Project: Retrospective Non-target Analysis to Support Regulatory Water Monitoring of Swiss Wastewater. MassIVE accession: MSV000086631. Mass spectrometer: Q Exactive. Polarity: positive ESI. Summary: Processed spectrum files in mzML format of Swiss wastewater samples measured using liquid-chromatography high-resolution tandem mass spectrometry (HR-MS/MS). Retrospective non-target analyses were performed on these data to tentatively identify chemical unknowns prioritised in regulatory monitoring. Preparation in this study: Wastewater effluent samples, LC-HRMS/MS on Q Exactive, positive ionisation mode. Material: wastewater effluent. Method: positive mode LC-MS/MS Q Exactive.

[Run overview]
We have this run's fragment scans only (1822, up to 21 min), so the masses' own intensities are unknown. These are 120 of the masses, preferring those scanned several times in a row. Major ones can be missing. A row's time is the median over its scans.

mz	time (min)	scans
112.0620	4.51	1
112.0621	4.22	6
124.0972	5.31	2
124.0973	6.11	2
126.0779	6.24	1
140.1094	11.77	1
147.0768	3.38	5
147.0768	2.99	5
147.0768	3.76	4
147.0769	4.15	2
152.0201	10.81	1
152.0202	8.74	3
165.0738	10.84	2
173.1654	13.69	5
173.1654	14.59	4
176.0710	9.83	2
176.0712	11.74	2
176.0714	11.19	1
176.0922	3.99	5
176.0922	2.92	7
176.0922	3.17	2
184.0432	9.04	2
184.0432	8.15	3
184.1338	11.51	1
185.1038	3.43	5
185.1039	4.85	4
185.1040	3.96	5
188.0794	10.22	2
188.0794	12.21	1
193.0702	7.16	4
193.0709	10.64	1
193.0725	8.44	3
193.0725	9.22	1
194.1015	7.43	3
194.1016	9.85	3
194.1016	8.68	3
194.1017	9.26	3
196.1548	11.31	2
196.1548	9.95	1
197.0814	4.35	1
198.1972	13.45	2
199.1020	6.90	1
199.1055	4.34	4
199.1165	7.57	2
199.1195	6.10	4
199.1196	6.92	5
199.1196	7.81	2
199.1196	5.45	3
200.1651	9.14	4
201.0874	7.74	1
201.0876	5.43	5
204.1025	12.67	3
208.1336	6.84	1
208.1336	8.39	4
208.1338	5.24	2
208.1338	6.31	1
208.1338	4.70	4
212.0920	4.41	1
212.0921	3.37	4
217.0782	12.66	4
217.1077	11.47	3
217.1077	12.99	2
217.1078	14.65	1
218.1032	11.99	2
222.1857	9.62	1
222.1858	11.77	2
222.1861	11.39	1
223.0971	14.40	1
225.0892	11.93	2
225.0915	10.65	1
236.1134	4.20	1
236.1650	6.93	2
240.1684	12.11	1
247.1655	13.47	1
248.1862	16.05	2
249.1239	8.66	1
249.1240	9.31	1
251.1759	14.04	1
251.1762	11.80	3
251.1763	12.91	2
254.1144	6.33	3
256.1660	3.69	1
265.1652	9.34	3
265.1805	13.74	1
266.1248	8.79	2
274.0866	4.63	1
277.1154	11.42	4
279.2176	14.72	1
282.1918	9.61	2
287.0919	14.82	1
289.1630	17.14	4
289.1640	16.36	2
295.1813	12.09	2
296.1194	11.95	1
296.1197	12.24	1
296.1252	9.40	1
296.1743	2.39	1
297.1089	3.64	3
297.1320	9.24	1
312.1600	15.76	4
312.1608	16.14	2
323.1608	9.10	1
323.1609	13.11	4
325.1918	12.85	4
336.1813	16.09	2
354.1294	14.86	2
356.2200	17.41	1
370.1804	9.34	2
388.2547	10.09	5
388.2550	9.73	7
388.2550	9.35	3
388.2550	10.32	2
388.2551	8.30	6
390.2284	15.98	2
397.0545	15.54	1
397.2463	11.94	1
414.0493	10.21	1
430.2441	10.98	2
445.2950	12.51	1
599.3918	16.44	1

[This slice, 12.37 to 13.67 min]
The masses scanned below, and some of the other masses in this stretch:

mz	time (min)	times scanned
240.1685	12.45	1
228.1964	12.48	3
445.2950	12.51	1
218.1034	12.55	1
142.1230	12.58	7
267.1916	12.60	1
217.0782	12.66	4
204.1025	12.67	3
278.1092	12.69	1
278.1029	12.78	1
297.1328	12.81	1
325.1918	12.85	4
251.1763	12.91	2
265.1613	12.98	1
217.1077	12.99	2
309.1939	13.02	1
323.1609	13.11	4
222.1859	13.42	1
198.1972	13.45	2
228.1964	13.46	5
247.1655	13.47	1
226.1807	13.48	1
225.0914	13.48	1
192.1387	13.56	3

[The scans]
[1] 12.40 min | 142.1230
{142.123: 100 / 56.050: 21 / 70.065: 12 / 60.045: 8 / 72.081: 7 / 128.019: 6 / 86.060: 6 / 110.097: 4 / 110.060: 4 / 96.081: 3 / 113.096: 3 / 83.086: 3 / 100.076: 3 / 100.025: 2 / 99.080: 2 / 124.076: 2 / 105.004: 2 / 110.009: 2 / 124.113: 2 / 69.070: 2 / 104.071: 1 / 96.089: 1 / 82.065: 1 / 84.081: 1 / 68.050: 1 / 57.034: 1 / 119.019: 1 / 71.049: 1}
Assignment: Ion formula C8H16NO+; adduct and structure open. Confidence 1.00.
Peak formulas, by exact mass:
142.123 C8H16NO+ precursor
124.113 C8H14N+ (loss of H2O)
113.096 C7H13O+ (loss of CH3N)
110.097 C7H12N+ (loss of CH4O)
100.076 C5H10NO+ (loss of C3H6)
99.080 C6H11O+ (loss of C2H5N)
96.081 C6H10N+ (loss of C2H6O)
86.060 C4H8NO+ (loss of C4H8)
84.081 C5H10N+ (loss of C3H6O)
83.086 C6H11+ (loss of C2H5NO)
82.065 C5H8N+ (loss of C3H8O)
72.081 C4H10N+ (loss of C4H6O)
71.049 C4H7O+ (loss of C4H9N)
70.065 C4H8N+ (loss of C4H8O)
69.070 C5H9+ (loss of C3H7NO)
68.050 C4H6N+ (loss of C4H10O)
60.045 C2H6NO+ (loss of C6H10)
57.034 C3H5O+ (loss of C5H11N)
56.050 C3H6N+ (loss of C5H10O)

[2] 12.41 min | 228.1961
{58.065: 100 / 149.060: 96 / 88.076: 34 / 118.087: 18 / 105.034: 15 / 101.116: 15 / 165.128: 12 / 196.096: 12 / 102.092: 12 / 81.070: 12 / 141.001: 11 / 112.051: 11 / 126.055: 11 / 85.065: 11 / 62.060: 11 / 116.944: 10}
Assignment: Ion formula C13H26NO2+; adduct and structure open. Confidence 0.98.
Peak formulas, by exact mass:
165.128 C11H17O+
118.087 C5H12NO2+ (loss of C8H14)
102.092 C5H12NO+ (loss of C8H14O)
88.076 C4H10NO+ (loss of C9H16O)
85.065 C5H9O+ (loss of C8H17NO)
81.070 C6H9+ (loss of C7H17NO2)
62.060 C2H8NO+ (loss of C11H18O)
58.065 C3H8N+ (loss of C10H18O2)

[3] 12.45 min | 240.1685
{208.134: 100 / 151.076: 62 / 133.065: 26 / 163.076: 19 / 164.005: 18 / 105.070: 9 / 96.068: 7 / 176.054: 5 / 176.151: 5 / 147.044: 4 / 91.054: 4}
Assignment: Not annotated.

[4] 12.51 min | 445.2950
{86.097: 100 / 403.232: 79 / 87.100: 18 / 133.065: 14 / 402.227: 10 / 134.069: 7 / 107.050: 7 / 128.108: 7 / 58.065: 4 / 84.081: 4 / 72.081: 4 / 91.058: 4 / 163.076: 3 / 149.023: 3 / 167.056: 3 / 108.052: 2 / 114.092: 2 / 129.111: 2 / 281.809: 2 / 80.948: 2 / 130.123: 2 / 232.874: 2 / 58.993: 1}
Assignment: By mass alone: 128.108 C7H14NO+, 107.050 C7H7O+, 86.097 C5H12N+. Possible markers: 86.097 (leucine or isoleucine immonium).

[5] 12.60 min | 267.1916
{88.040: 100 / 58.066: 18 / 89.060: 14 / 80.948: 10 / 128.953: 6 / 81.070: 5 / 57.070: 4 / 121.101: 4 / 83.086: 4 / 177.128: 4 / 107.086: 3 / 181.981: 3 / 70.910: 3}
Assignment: By mass alone: 89.060 C4H9O2+, 58.066 C3H8N+.

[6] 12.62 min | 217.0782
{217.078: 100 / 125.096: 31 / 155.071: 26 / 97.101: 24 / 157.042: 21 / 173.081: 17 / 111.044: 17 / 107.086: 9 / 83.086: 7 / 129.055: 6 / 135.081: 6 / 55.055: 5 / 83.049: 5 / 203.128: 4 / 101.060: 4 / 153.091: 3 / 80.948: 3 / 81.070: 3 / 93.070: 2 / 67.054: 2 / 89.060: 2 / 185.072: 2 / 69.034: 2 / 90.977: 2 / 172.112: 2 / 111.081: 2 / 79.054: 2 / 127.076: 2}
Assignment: Best ion formula, uncertain: C13H14OP+. This spectrum alone may not be enough to confirm it.

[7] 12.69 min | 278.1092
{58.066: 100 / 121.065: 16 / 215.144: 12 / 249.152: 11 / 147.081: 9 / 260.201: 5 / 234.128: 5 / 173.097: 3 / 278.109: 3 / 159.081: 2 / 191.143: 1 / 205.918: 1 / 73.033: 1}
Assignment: By mass alone: 58.066 C3H8N+.

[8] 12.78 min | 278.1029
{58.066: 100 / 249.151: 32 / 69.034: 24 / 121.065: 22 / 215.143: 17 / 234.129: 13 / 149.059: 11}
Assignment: Best ion formula, uncertain: C14H16NO5+. Confidence 0.63.
Peak formulas, by exact mass:
149.059 C9H9O2+ (loss of C5H7NO3)
121.065 C8H9O+ (loss of C6H7NO4)
69.034 C4H5O+
58.066 C3H8N+

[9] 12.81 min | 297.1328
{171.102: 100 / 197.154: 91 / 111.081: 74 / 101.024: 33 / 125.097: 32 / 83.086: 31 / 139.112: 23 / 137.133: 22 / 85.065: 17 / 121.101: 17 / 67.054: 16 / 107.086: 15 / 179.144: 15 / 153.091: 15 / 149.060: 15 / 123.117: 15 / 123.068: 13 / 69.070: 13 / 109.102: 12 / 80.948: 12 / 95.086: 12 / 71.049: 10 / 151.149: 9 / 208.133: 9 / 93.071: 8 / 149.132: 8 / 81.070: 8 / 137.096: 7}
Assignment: By mass alone: 171.102 C9H15O3+, 153.091 C9H13O2+, 139.112 C9H15O+, 137.133 C10H17+, 137.096 C9H13O+, 125.097 C8H13O+, 123.117 C9H15+, 121.101 C9H13+, 111.081 C7H11O+, 109.102 C8H13+, 107.086 C8H11+, 101.024 C4H5O3+, 95.086 C7H11+, 85.065 C5H9O+, 83.086 C6H11+, 81.070 C6H9+, 71.049 C4H7O+, 69.070 C5H9+, 67.054 C5H7+.

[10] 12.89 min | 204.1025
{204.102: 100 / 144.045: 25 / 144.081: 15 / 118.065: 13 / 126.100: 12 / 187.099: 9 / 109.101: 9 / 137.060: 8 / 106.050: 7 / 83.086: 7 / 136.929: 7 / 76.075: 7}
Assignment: Ion formula C12H14NO2+; adduct and structure open. Confidence 0.96.
Peak formulas, by exact mass:
204.102 C12H14NO2+ precursor
187.099 C12H13NO+•
144.081 C10H10N+ (loss of C2H4O2)
144.045 C9H6NO+ (loss of C3H8O)
137.060 C8H9O2+ (loss of C4H5N)
118.065 C8H8N+ (loss of C4H6O2)
83.086 C6H11+ (loss of C6H3NO2)

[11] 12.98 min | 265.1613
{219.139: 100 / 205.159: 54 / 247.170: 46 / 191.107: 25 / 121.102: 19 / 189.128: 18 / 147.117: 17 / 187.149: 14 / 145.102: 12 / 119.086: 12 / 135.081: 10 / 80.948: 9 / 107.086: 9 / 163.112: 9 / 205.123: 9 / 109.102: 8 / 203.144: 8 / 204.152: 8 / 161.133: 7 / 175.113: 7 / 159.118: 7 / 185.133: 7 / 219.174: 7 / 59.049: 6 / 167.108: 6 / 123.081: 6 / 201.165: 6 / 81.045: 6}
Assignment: By mass alone: 163.112 C11H15O+, 161.133 C12H17+, 159.118 C12H15+, 147.117 C11H15+, 145.102 C11H13+, 135.081 C9H11O+, 123.081 C8H11O+, 121.102 C9H13+, 119.086 C9H11+, 109.102 C8H13+, 107.086 C8H11+, 59.049 C3H7O+.

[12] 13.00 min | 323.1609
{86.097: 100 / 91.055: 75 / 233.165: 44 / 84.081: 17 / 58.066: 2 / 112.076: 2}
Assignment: Ion C16H23N2O5+, likely [M+H]+ of C16H22N2O5; structure open. Confidence 0.81.
Peak formulas, by exact mass:
233.165 C14H21N2O+ (loss of C2H2O4)
91.055 C7H7+
86.097 C5H12N+
84.081 C5H10N+

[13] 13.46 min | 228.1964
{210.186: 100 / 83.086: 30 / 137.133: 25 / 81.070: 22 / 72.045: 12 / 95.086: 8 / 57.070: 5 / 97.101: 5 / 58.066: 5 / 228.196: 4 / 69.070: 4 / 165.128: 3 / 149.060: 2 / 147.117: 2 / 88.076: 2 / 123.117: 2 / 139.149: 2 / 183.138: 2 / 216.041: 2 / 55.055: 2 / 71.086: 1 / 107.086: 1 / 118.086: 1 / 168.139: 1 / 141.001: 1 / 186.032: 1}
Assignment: Ion C13H26NO2+, likely [M+H]+ of C13H25NO2; structure open. Confidence 0.98.
Peak formulas, by exact mass:
228.196 C13H26NO2+ precursor
210.186 C13H24NO+ (loss of H2O)
137.133 C10H17+ (loss of C3H9NO2)
97.101 C7H13+ (loss of C6H13NO2)
95.086 C7H11+ (loss of C6H15NO2)
83.086 C6H11+ (loss of C7H15NO2)
81.070 C6H9+ (loss of C7H17NO2)
72.045 C3H6NO+ (loss of C10H20O)
58.066 C3H8N+ (loss of C10H18O2)
57.070 C4H9+ (loss of C9H17NO2)

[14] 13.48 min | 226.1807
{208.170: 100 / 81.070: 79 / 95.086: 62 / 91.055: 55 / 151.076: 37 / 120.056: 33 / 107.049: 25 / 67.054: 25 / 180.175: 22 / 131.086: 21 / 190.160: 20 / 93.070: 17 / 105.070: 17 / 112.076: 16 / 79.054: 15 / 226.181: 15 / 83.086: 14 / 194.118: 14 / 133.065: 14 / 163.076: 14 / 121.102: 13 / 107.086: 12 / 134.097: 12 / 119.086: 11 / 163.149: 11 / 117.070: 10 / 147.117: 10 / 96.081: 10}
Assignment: Ion C13H24NO2+, likely [M+H]+ of C13H23NO2; structure open. Confidence 0.79.
Peak formulas, by exact mass:
226.181 C13H24NO2+ precursor
208.170 C13H22NO+ (loss of H2O)
190.160 C13H20N+ (loss of 2 H2O)
180.175 C12H22N+ (loss of CH2O2)
163.149 C12H19+ (loss of CH5NO2)
147.117 C11H15+
131.086 C10H11+
121.102 C9H13+ (loss of C4H11NO2)
119.086 C9H11+
117.070 C9H9+
112.076 C6H10NO+ (loss of C7H14O)
107.086 C8H11+ (loss of C5H13NO2)
107.049 C7H7O+
105.070 C8H9+
96.081 C6H10N+ (loss of C7H14O2)
95.086 C7H11+ (loss of C6H13NO2)
93.070 C7H9+ (loss of C6H15NO2)
91.055 C7H7+
83.086 C6H11+ (loss of C7H13NO2)
81.070 C6H9+ (loss of C7H15NO2)
79.054 C6H7+ (loss of C7H17NO2)
67.054 C5H7+ (loss of C8H17NO2)

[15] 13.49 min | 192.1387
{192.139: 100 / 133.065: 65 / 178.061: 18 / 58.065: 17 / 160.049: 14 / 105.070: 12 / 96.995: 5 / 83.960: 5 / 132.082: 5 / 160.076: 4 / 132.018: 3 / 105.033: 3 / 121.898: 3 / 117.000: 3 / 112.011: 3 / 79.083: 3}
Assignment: Ion formula C12H18NO+; adduct and structure open. Confidence 0.97.
Peak formulas, by exact mass:
192.139 C12H18NO+ precursor
133.065 C9H9O+ (loss of C3H9N)
132.082 C9H10N+ (loss of C3H8O)
105.070 C8H9+ (loss of C4H9NO)
105.033 C7H5O+ (loss of C5H13N)
58.065 C3H8N+ (loss of C9H10O)

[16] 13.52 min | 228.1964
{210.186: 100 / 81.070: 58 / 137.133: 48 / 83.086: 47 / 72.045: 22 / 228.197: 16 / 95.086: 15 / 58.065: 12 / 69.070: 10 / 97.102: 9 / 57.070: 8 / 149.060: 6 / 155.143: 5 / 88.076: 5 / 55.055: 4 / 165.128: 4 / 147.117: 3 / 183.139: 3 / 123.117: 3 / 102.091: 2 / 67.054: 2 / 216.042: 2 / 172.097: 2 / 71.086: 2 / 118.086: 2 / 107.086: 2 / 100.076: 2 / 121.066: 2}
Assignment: Ion C13H26NO2+, likely [M+H]+ of C13H25NO2; structure open. Confidence 0.97.
Peak formulas, by exact mass:
228.197 C13H26NO2+ precursor
210.186 C13H24NO+ (loss of H2O)
155.143 C10H19O+ (loss of C3H7NO)
137.133 C10H17+ (loss of C3H9NO2)
97.102 C7H13+ (loss of C6H13NO2)
95.086 C7H11+ (loss of C6H15NO2)
88.076 C4H10NO+ (loss of C9H16O)
83.086 C6H11+ (loss of C7H15NO2)
81.070 C6H9+ (loss of C7H17NO2)
72.045 C3H6NO+ (loss of C10H20O)
69.070 C5H9+ (loss of C8H17NO2)
58.065 C3H8N+ (loss of C10H18O2)
57.070 C4H9+ (loss of C9H17NO2)
55.055 C4H7+ (loss of C9H19NO2)

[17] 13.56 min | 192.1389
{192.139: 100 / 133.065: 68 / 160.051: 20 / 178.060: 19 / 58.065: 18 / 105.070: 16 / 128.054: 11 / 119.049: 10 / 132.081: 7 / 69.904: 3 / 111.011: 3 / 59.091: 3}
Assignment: Ion formula C12H18NO+; adduct and structure open. Confidence 1.00.
Peak formulas, by exact mass:
192.139 C12H18NO+ precursor
133.065 C9H9O+ (loss of C3H9N)
132.081 C9H10N+ (loss of C3H8O)
119.049 C8H7O+ (loss of C4H11N)
105.070 C8H9+ (loss of C4H9NO)
58.065 C3H8N+ (loss of C9H10O)

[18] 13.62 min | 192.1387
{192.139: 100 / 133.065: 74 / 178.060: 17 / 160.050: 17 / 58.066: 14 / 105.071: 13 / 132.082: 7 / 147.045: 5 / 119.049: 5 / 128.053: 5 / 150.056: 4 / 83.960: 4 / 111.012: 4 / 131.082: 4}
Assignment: Ion formula C12H18NO+; adduct and structure open. Confidence 0.97.
Peak formulas, by exact mass:
192.139 C12H18NO+ precursor
133.065 C9H9O+ (loss of C3H9N)
132.082 C9H10N+ (loss of C3H8O)
119.049 C8H7O+ (loss of C4H11N)
105.071 C8H9+ (loss of C4H9NO)
58.066 C3H8N+ (loss of C9H10O)

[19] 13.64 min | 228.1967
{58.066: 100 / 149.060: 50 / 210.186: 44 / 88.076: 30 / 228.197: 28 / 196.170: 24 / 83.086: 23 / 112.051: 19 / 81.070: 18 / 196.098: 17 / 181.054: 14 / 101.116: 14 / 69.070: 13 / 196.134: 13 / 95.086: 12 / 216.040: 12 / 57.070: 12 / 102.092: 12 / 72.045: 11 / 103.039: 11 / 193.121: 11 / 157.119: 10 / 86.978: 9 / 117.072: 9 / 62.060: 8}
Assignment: Ion formula C13H26NO2+; adduct and structure open. Confidence 0.99.
Peak formulas, by exact mass:
228.197 C13H26NO2+ precursor
210.186 C13H24NO+ (loss of H2O)
196.170 C12H22NO+ (loss of CH4O)
102.092 C5H12NO+ (loss of C8H14O)
95.086 C7H11+ (loss of C6H15NO2)
88.076 C4H10NO+ (loss of C9H16O)
83.086 C6H11+ (loss of C7H15NO2)
81.070 C6H9+ (loss of C7H17NO2)
72.045 C3H6NO+ (loss of C10H20O)
69.070 C5H9+ (loss of C8H17NO2)
62.060 C2H8NO+ (loss of C11H18O)
58.066 C3H8N+ (loss of C10H18O2)
57.070 C4H9+ (loss of C9H17NO2)

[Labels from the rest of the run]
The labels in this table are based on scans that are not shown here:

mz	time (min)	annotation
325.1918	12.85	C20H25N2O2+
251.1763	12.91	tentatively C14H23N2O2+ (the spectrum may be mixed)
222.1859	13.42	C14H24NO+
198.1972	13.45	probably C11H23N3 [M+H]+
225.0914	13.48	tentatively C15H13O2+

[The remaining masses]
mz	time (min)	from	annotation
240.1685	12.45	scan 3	unassigned
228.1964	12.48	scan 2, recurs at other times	C13H26NO2+ (perhaps background, or a peak's tail)
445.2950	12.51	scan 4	unassigned
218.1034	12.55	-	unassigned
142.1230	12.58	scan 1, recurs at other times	C8H16NO+ (perhaps background, or a peak's tail)
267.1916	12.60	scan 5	unassigned
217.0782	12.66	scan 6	tentatively C13H14OP+
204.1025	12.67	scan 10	C12H14NO2+
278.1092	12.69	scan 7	unassigned
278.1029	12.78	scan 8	tentatively C14H16NO5+
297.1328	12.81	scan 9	unassigned
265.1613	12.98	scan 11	unassigned
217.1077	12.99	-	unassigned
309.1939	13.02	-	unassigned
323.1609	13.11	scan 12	probably C16H22N2O5 [M+H]+
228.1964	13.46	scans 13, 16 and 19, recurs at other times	probably C13H25NO2 [M+H]+ (perhaps background, or a peak's tail)
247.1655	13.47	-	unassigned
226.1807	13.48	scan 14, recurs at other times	probably C13H23NO2 [M+H]+ (perhaps background, or a peak's tail)
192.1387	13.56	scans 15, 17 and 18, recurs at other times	C12H18NO+ (perhaps background, or a peak's tail)